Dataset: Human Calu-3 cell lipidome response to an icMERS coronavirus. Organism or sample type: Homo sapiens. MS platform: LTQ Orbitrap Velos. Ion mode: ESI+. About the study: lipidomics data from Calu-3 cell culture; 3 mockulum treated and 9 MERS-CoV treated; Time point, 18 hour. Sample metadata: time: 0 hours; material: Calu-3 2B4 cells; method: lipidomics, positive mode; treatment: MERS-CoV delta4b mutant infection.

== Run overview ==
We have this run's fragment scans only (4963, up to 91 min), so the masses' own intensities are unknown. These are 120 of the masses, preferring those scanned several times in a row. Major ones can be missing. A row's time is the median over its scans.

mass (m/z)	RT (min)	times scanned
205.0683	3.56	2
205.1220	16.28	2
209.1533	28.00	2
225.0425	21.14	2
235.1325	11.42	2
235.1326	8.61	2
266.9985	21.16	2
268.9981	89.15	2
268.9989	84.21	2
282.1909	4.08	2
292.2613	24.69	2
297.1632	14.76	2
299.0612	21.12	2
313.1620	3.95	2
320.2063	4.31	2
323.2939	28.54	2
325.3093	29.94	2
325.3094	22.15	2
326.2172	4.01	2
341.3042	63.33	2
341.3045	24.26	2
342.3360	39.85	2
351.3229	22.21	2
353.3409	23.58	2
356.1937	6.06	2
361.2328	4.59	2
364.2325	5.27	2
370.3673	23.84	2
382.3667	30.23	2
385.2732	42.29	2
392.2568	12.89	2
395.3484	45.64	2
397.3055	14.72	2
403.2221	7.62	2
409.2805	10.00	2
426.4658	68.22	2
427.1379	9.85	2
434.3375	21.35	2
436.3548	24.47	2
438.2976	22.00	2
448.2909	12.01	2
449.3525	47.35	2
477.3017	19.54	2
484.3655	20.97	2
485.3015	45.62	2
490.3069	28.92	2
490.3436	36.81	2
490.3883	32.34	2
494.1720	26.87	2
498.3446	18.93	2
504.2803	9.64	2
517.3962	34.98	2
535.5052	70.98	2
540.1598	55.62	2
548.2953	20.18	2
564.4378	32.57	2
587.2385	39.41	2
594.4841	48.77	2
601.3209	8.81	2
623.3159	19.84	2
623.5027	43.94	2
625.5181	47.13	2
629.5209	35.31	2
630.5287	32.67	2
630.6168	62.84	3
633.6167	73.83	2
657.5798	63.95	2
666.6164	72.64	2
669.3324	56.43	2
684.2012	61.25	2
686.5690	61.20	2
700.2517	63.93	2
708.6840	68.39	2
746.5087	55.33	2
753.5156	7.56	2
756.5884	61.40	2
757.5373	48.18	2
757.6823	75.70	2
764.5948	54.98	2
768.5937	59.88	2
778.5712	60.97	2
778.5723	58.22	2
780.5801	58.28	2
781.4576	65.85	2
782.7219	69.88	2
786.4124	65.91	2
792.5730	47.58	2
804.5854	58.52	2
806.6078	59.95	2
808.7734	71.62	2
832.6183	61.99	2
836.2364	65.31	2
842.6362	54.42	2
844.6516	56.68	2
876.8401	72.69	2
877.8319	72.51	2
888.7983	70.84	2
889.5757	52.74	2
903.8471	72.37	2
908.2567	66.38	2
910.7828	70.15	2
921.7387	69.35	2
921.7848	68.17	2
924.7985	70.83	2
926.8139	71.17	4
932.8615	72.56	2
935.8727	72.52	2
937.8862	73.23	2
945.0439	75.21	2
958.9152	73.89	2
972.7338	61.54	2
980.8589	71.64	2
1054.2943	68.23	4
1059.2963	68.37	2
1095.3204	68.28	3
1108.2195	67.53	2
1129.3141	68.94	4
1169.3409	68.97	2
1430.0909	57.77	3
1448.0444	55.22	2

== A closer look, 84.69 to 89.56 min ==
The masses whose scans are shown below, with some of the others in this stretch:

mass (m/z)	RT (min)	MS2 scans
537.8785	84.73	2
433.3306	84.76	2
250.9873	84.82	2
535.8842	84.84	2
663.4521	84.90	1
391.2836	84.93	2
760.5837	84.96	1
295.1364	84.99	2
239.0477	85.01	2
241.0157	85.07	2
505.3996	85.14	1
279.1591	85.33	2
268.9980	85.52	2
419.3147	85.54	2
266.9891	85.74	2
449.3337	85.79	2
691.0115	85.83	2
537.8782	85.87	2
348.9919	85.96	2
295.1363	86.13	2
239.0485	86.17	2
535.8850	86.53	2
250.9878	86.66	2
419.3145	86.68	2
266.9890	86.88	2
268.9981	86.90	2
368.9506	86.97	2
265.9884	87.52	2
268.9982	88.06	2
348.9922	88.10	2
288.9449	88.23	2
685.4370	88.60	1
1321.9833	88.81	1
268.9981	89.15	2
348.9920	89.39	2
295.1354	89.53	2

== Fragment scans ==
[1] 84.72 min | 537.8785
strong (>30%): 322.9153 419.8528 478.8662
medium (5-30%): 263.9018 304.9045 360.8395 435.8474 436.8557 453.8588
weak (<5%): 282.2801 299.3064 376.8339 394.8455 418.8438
Reads as inorganic or metal-containing ion.

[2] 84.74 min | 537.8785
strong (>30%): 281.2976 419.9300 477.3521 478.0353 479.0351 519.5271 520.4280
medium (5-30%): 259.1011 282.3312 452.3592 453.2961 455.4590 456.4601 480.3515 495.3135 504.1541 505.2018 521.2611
Reads as inorganic or metal-containing ion. This scan alone may not settle the call.

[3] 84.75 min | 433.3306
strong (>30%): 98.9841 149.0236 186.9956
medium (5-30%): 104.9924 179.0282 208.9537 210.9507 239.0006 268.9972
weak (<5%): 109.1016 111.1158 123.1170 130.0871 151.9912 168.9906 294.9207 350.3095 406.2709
Tentative composition C27H45O4+. This scan alone may not settle the call. Some main peaks are unassigned, so the spectrum may be mixed.

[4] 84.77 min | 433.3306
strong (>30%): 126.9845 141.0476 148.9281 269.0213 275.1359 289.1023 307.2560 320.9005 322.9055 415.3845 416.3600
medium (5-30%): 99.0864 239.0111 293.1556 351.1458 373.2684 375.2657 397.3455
Tentative composition C27H45O4+. Some main peaks are unassigned, so the spectrum may be mixed.

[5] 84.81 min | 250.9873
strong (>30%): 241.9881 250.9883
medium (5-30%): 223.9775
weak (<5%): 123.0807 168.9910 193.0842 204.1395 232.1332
Reads as inorganic or metal-containing ion.

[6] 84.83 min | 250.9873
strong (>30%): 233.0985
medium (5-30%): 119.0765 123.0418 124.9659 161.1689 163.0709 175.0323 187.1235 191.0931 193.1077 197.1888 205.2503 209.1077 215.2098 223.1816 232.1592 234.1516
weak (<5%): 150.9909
Reads as inorganic or metal-containing ion. This scan alone may not settle the call.

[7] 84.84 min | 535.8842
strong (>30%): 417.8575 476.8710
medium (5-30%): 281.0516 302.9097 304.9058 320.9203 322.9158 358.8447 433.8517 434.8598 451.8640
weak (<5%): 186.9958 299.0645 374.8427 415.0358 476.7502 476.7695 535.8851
Reads as inorganic or metal-containing ion.

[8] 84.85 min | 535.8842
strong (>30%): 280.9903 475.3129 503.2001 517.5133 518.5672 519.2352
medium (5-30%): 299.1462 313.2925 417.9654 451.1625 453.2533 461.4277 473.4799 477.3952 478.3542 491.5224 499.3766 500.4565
Reads as inorganic or metal-containing ion. This scan alone may not settle the call.

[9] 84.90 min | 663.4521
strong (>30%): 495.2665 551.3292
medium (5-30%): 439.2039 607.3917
Fragment formulas: 607.3917 C38H56O4P+, 551.3292 C34H48O4P+, 495.2665 C30H40O4P+. [M+H]+ of C42H63O4P; best candidate, uncertain: Tris(2,4-di-tert-butylphenyl)phosphate, CC(C)(C)c1ccc(OP(=O)(Oc2ccc(C(C)(C)C)cc2C(C)(C)C)Oc2ccc(C(C)(C)C)cc2C(C)(C)C)c(C(C)(C)C)c1. Likely class: Organic phosphoric acids and derivatives.
Ranked candidates for C42H63O4P [M+H]+: Tris(2,4-di-tert-butylphenyl)phosphate, CC(C)(C)c1ccc(OP(=O)(Oc2ccc(C(C)(C)C)cc2C(C)(C)C)Oc2ccc(C(C)(C)C)cc2C(C)(C)C)c(C(C)(C)C)c1, p=54%; tris(3,5-ditert-butylphenyl) phosphate, CC(C)(C)c1cc(OP(=O)(Oc2cc(C(C)(C)C)cc(C(C)(C)C)c2)Oc2cc(C(C)(C)C)cc(C(C)(C)C)c2)cc(C(C)(C)C)c1, p=4%; other, p=42%

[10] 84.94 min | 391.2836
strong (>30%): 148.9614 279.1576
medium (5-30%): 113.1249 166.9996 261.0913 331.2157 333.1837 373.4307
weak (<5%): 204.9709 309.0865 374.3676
Tentative composition C24H39O4+. Some main peaks are unassigned, so the spectrum may be mixed.

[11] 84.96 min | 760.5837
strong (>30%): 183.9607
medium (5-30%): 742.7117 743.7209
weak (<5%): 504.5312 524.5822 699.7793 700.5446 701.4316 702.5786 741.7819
Tentative composition C42H83NO8P+. This scan alone may not settle the call. Some main peaks are unassigned, so the spectrum may be mixed.

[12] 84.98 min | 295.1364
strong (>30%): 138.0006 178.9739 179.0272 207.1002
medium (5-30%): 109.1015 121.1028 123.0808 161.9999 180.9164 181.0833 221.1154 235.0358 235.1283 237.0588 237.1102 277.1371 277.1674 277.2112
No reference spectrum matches. No confident formula. Fragments with one fitting formula: 123.0808 C8H11O+, 109.1015 C8H13+.

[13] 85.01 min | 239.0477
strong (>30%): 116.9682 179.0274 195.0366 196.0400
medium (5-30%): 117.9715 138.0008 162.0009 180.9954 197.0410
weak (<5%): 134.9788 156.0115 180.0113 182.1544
Tentative composition C10H11N2O3S+. This scan alone may not settle the call.

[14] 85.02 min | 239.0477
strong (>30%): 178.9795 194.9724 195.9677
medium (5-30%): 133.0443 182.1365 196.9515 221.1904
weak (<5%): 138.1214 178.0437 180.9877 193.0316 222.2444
Tentative composition C10H11N2O3S+. This scan alone may not settle the call. Some main peaks are unassigned, so the spectrum may be mixed.

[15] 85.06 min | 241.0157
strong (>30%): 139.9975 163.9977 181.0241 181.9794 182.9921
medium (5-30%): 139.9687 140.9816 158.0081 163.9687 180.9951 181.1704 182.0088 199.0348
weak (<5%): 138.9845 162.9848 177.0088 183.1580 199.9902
Likely calcium adduct ion: CaC4H13N2O5S+.

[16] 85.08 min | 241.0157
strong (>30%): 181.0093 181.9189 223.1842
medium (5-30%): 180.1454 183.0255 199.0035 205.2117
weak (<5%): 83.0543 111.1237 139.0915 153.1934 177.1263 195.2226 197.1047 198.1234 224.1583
Reads as inorganic or metal-containing ion. This scan alone may not settle the call.

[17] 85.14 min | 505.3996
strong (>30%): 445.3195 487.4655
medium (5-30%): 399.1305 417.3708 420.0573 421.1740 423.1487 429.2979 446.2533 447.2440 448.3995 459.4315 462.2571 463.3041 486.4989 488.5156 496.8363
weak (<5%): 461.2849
Tentative composition C30H53N2O4+. This scan alone may not settle the call. Some main peaks are unassigned, so the spectrum may be mixed.

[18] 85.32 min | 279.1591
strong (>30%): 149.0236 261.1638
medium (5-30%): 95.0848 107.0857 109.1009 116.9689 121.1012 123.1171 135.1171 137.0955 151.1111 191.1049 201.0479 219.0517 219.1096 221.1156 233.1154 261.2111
Assigned product ions: 149.0236 C8H5O3+, 135.1171 C10H15+, 121.1012 C9H13+, 109.1009 C8H13+, 107.0857 C8H11+, 95.0848 C7H11+. C16H23O4+; most likely C16H22O4 as [M+H]+. No structure assigned. Likely class: Benzene and substituted derivatives.
Ranked candidates for C16H22O4 [M+H]+: Dibutyl phthalate, CCCCOC(=O)c1ccccc1C(=O)OCCCC, p=10%; other, p=90%

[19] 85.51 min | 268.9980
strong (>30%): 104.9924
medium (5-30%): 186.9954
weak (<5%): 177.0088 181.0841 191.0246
Likely salt cluster ion: C6H9O6Na4+.

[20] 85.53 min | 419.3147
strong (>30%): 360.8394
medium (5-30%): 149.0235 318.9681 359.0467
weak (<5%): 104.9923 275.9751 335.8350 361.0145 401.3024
C26H43O4+; most likely C26H42O4 as [M+H]+. No structure assigned.

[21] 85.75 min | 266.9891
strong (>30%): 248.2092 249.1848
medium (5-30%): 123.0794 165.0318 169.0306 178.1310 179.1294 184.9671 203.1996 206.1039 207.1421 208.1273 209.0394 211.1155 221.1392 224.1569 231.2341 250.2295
Reads as inorganic or metal-containing ion. This scan alone may not settle the call.

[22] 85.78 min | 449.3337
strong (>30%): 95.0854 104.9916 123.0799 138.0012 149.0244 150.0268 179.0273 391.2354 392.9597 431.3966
Tentative composition C26H45N2O4+. This scan alone may not settle the call.

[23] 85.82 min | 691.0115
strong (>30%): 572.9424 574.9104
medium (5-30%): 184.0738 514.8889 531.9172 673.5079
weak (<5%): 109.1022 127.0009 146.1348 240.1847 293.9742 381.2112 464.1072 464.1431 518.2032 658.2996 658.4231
Reads as inorganic or metal-containing ion.

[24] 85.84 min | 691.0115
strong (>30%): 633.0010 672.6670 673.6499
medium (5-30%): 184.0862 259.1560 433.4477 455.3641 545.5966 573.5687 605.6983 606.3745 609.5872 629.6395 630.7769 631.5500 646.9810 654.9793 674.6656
Reads as inorganic or metal-containing ion. This scan alone may not settle the call.

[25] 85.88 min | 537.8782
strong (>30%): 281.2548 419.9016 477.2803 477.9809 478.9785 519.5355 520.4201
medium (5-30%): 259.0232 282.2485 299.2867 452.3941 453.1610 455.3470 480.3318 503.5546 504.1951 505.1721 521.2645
Reads as inorganic or metal-containing ion. This scan alone may not settle the call.

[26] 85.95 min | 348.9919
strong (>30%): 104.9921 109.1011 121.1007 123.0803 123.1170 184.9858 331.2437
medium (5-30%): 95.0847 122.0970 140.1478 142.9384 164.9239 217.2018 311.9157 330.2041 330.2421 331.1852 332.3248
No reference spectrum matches. No confident formula. Fragments with one fitting formula: 123.1170 C9H15+, 122.0970 C8H12N+, 121.1007 C9H13+, 109.1011 C8H13+.

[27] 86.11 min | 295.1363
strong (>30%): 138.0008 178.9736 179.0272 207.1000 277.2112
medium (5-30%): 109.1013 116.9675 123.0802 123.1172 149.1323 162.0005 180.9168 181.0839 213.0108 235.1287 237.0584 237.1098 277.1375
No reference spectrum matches. No confident formula. Fragments with one fitting formula: 149.1323 C11H17+, 123.1172 C9H15+, 109.1013 C8H13+.

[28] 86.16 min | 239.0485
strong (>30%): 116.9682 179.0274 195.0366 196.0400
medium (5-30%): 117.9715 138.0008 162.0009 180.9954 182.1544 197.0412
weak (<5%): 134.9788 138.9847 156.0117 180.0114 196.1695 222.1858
Reads as inorganic or metal-containing ion. This scan alone may not settle the call.

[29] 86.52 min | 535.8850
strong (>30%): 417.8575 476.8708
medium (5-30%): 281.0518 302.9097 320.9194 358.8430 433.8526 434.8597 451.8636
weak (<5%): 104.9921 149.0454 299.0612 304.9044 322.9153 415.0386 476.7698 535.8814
Reads as inorganic or metal-containing ion.

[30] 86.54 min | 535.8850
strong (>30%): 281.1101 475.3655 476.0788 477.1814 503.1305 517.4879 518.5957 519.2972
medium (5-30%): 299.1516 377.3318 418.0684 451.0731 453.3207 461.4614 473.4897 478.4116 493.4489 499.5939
Reads as inorganic or metal-containing ion. This scan alone may not settle the call.

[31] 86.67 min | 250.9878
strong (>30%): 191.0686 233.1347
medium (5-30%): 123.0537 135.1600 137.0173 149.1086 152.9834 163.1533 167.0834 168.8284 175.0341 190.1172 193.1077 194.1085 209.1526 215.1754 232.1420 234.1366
Reads as inorganic or metal-containing ion. This scan alone may not settle the call.

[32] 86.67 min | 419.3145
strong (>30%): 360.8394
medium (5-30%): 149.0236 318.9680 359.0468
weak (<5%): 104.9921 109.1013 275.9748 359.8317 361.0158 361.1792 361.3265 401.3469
C26H43O4+; most likely C26H42O4 as [M+H]+. No structure assigned.

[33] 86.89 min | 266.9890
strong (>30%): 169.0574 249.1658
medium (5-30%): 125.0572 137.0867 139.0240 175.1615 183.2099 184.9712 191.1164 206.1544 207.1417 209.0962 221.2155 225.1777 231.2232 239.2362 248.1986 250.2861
Reads as inorganic or metal-containing ion. This scan alone may not settle the call.

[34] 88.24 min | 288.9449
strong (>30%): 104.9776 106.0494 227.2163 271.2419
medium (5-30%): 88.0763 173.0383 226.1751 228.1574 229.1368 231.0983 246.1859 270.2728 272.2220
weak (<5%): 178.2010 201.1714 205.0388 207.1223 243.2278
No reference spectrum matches. No confident formula. Fragments with one fitting formula: 88.0763 C4H10NO+.

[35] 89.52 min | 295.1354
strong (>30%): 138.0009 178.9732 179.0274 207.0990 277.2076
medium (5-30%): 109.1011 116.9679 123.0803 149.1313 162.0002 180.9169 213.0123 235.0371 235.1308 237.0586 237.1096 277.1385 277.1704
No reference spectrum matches. No confident formula. Fragments with one fitting formula: 109.1011 C8H13+.

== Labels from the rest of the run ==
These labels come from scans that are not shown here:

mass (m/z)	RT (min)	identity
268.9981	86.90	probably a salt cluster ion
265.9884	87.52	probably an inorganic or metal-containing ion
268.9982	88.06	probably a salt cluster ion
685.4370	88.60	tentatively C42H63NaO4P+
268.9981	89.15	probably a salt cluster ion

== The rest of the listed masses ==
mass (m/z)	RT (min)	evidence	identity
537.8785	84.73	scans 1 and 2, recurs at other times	probably an inorganic or metal-containing ion (perhaps background, or a peak's tail)
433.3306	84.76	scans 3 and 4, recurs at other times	tentatively C27H45O4+ (the spectrum may be mixed) (perhaps background, or a peak's tail)
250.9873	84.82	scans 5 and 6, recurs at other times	probably an inorganic or metal-containing ion (perhaps background, or a peak's tail)
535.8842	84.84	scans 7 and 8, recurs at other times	probably an inorganic or metal-containing ion (perhaps background, or a peak's tail)
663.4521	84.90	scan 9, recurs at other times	tentatively Tris(2,4-di-tert-butylphenyl)phosphate, C42H63O4P [M+H]+, usually a lab contaminant (perhaps background, or a peak's tail)
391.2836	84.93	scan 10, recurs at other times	tentatively C24H39O4+ (the spectrum may be mixed) (perhaps background, or a peak's tail)
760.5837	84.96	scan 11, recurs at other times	tentatively C42H83NO8P+ (the spectrum may be mixed) (perhaps background, or a peak's tail)
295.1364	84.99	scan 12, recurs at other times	unassigned (perhaps background, or a peak's tail)
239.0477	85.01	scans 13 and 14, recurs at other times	tentatively C10H11N2O3S+ (perhaps background, or a peak's tail)
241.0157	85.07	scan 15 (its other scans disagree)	probably a calcium adduct ion
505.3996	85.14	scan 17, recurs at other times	tentatively C30H53N2O4+ (the spectrum may be mixed) (perhaps background, or a peak's tail)
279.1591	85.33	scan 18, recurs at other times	probably C16H22O4 [M+H]+ (perhaps background, or a peak's tail)
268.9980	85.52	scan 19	probably a salt cluster ion
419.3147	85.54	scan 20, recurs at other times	probably C26H42O4 [M+H]+ (perhaps background, or a peak's tail)
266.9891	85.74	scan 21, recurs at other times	probably an inorganic or metal-containing ion (perhaps background, or a peak's tail)
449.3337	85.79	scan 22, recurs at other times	tentatively C26H45N2O4+ (perhaps background, or a peak's tail)
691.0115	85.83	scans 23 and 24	probably an inorganic or metal-containing ion
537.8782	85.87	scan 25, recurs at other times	probably an inorganic or metal-containing ion (perhaps background, or a peak's tail)
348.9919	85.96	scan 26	unassigned
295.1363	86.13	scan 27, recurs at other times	unassigned (perhaps background, or a peak's tail)
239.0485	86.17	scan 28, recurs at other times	probably an inorganic or metal-containing ion (perhaps background, or a peak's tail)
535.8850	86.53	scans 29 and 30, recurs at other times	probably an inorganic or metal-containing ion (perhaps background, or a peak's tail)
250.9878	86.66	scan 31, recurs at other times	probably an inorganic or metal-containing ion (perhaps background, or a peak's tail)
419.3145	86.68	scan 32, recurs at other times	probably C26H42O4 [M+H]+ (perhaps background, or a peak's tail)
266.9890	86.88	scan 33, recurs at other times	probably an inorganic or metal-containing ion (perhaps background, or a peak's tail)
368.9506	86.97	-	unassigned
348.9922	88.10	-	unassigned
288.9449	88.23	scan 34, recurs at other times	unassigned (perhaps background, or a peak's tail)
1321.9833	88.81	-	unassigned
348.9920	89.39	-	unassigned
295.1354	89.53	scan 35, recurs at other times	unassigned (perhaps background, or a peak's tail)